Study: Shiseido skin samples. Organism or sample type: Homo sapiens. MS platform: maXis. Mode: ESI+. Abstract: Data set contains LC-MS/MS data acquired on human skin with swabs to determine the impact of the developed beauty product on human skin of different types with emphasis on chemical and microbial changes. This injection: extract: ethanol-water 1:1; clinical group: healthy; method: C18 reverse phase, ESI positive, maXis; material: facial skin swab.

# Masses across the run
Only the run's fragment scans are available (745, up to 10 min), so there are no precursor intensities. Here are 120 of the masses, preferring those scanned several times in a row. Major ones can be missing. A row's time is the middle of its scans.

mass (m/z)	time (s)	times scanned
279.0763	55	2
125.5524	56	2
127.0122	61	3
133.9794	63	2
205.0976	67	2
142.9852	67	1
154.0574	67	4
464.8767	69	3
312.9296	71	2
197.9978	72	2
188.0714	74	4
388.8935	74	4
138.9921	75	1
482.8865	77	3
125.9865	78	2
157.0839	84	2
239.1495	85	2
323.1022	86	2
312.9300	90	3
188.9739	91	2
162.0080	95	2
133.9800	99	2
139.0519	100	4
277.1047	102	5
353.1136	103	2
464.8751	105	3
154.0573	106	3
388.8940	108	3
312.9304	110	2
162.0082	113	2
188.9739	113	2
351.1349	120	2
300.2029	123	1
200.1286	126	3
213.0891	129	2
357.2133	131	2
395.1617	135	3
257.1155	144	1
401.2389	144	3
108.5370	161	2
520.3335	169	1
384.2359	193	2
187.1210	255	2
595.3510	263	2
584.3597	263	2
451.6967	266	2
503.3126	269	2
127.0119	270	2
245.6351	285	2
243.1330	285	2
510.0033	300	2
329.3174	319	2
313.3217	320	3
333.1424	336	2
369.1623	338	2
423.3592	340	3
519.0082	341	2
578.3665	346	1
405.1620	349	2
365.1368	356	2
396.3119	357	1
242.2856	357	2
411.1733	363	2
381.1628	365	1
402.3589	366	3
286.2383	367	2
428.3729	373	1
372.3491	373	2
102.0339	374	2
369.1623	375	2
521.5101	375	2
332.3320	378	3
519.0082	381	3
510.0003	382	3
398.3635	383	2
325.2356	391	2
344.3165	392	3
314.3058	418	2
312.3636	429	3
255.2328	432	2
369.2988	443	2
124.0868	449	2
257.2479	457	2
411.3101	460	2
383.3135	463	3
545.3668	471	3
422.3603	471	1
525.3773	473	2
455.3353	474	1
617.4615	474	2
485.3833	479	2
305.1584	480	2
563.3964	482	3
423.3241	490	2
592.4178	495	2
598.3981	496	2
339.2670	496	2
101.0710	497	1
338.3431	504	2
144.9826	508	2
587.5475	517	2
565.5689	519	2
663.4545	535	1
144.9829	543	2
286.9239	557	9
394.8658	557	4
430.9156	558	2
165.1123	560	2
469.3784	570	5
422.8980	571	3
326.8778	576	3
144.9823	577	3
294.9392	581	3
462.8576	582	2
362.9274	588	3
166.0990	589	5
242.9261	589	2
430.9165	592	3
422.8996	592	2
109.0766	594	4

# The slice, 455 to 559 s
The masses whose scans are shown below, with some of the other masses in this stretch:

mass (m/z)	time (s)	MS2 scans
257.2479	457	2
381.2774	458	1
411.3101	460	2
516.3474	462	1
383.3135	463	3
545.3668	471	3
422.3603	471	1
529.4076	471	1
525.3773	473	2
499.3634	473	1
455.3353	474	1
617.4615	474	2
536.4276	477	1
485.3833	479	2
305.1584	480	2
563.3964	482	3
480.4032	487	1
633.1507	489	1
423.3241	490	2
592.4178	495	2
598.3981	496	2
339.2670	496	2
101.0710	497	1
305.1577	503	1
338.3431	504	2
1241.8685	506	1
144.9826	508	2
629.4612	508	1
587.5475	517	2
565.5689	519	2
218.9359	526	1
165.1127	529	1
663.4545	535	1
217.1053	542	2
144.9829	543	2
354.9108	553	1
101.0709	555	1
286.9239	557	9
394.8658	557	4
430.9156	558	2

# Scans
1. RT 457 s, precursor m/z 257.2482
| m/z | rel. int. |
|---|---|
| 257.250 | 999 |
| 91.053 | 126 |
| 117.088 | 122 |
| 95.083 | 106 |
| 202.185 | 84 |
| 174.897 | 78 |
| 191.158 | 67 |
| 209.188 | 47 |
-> Ion C16H33O2+, likely [M+H]+ of C16H32O2; structure open.

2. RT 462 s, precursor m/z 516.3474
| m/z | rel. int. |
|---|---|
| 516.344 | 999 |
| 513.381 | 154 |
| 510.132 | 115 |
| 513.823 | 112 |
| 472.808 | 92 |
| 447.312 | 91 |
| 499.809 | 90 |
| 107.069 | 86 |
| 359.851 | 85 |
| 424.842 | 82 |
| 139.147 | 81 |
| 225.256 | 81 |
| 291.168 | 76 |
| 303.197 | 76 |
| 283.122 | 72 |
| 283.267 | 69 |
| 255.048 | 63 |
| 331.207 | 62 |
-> No annotation.

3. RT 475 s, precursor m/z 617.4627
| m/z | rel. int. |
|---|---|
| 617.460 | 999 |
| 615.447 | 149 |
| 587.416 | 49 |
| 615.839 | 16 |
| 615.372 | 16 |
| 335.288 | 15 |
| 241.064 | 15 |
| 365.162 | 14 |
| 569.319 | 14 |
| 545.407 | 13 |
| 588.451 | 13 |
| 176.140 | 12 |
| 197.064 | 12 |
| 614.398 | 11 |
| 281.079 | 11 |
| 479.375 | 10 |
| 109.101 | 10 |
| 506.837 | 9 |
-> Tentative composition C32H66NaO9+. This ion alone may not settle the call.

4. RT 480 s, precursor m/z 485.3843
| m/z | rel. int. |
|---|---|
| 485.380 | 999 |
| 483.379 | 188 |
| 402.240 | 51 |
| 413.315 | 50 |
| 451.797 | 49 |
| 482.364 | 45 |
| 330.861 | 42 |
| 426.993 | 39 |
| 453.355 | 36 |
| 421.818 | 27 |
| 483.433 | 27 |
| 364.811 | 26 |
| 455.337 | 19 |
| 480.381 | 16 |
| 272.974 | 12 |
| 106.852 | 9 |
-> Tentative composition C26H54NaO6+. This ion alone may not settle the call.

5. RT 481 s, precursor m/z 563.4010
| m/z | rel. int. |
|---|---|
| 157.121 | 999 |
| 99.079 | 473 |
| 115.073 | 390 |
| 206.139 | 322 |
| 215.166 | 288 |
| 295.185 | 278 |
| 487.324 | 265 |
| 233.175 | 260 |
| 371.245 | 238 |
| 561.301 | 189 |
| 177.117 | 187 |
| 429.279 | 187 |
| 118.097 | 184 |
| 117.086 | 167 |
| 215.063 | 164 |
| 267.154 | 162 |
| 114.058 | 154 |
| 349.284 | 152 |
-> Unknown.

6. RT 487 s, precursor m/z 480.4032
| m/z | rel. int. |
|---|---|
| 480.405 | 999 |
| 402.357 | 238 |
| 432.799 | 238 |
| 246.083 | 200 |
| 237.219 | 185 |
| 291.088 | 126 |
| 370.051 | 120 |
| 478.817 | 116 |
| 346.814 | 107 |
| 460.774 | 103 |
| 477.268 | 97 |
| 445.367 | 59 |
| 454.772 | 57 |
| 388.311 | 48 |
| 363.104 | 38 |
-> Neutral losses: H2O + NH3 to 445.367, C6H6 to 402.357.

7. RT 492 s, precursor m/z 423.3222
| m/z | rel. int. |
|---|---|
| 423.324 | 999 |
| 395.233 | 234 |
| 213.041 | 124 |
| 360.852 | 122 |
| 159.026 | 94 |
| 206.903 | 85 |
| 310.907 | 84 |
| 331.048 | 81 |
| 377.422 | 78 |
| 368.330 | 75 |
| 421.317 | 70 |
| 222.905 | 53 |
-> Tentative composition C27H44NaO2+. This ion alone may not settle the call.

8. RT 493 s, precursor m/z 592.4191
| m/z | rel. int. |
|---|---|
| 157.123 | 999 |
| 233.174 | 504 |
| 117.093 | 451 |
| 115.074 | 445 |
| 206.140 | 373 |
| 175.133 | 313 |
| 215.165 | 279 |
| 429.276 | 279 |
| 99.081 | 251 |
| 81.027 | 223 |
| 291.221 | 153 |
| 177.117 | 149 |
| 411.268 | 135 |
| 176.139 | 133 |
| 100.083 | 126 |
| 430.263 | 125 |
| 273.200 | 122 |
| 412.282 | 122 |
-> Not annotated.

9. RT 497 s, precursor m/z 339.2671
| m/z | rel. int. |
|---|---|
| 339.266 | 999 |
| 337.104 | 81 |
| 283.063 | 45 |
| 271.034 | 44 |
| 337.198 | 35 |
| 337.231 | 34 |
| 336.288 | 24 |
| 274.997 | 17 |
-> Tentative composition C22H36NaO+. This ion alone may not settle the call.

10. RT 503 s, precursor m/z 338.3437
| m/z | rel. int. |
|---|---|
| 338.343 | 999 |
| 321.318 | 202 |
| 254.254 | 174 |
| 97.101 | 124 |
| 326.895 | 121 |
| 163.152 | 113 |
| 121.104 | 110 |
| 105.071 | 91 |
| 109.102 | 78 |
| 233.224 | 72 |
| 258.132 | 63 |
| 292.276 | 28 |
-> Tentative composition C22H44NO+.

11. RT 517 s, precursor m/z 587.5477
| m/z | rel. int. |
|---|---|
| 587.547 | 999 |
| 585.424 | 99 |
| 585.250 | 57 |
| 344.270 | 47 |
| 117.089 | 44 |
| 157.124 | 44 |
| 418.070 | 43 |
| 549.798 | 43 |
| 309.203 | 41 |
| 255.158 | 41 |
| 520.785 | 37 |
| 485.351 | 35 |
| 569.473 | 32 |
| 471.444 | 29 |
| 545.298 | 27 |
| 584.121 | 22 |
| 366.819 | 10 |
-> Tentative composition C36H72N2NaO2+. This ion alone may not settle the call.

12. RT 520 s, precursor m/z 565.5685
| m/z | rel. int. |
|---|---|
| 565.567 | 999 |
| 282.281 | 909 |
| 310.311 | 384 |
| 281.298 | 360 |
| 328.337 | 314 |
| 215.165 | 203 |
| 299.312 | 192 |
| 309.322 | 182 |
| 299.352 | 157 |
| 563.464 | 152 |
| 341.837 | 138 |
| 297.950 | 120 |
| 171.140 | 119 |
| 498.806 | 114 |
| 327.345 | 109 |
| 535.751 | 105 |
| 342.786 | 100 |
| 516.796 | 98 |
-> Tentatively N-[2-(hexadecanoylamino)ethyl]octadecanamide, CCCCCCCCCCCCCCCCCC(=O)NCCNC(=O)CCCCCCCCCCCCCCC or a related isomer (C36H72N2O2, [M+H]+). A better scan would help confirm this.
Peak assignments: 171.140 C10H19O2+ | 281.298 C18H37N2+ | 282.281 C18H36NO+ | 310.311 C20H40NO+ | 565.567 C36H73N2O2+ (precursor)

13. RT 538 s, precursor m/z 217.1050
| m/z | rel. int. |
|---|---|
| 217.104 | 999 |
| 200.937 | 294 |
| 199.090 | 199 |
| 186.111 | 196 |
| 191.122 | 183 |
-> Likely inorganic or metal-containing ion. A better scan would help confirm this.

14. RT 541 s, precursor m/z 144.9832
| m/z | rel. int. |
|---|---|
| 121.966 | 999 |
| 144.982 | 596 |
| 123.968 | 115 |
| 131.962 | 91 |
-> Tentative composition C5H2N2NaS+. A better scan would help confirm this. Some main peaks are unassigned, so the spectrum may be mixed.

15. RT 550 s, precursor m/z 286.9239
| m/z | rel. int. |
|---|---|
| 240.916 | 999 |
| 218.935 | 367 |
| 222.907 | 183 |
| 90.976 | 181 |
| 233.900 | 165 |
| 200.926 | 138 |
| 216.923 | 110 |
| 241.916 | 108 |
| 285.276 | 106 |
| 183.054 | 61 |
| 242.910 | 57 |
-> Likely inorganic or metal-containing ion.

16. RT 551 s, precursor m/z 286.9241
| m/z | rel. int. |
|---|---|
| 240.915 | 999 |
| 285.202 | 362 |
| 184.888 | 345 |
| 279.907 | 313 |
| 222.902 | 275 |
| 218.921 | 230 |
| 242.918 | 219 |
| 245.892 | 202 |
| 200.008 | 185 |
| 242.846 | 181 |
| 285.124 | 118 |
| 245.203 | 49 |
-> Likely inorganic or metal-containing ion. A better scan would help confirm this.

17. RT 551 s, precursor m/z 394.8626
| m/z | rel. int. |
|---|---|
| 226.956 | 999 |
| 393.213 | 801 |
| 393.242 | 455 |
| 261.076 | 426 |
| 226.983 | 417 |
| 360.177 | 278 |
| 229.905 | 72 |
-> Probably not a sample metabolite as such: salt cluster ion, C3H7O8Cl2Na5K+. A better scan would help confirm this.

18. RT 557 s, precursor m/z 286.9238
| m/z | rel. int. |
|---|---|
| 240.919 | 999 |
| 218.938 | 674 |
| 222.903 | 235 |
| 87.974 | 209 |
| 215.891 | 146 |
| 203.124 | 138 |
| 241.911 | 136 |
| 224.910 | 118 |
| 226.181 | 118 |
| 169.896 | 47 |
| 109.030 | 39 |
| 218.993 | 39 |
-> Likely inorganic or metal-containing ion. A better scan would help confirm this.

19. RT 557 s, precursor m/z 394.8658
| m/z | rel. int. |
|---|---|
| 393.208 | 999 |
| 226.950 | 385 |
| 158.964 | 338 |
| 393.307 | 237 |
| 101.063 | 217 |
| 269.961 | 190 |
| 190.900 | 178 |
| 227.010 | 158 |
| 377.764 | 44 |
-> Probably not a sample metabolite as such: salt cluster ion, C3H7O8Cl2Na5K+. A better scan would help confirm this.

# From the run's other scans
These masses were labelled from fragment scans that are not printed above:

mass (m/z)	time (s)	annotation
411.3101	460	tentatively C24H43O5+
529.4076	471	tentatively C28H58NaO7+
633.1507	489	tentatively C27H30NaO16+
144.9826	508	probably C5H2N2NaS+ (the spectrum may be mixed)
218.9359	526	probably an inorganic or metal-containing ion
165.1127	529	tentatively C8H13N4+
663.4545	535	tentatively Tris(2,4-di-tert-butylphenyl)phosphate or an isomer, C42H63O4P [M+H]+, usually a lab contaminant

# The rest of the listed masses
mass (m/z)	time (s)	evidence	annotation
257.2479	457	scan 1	probably C16H32O2 [M+H]+
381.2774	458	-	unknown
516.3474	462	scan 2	unknown
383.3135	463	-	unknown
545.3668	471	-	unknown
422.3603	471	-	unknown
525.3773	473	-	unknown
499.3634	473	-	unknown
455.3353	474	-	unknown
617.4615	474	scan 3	tentatively C32H66NaO9+
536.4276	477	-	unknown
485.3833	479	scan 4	tentatively C26H54NaO6+
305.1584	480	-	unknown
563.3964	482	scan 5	unknown
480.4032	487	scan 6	unknown
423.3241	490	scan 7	tentatively C27H44NaO2+
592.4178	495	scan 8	unknown
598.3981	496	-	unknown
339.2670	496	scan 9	tentatively C22H36NaO+
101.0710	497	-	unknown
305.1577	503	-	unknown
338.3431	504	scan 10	tentatively C22H44NO+
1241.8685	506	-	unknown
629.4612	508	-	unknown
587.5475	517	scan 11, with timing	probably [M+Na]+ of the molecule that gives 565.5689 (tentatively N-[2-(hexadecanoylamino)ethyl]octadecanamide or an isomer), usually a lab contaminant
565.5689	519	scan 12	tentatively N-[2-(hexadecanoylamino)ethyl]octadecanamide or an isomer, C36H72N2O2 [M+H]+, usually a lab contaminant
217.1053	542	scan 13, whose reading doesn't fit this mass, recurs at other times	unknown (perhaps background, or a peak's tail)
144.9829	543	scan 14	tentatively C5H2N2NaS+ (the spectrum may be mixed)
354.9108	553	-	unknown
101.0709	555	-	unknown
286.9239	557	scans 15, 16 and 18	probably an inorganic or metal-containing ion
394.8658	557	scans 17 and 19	probably a salt cluster ion
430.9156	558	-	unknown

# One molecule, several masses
- At 519 s, 2 masses probably come from one molecule, tentatively N-[2-(hexadecanoylamino)ethyl]octadecanamide or an isomer (C36H72N2O2), usually a lab contaminant: 565.5689 [M+H]+ and 587.5475 [M+Na]+.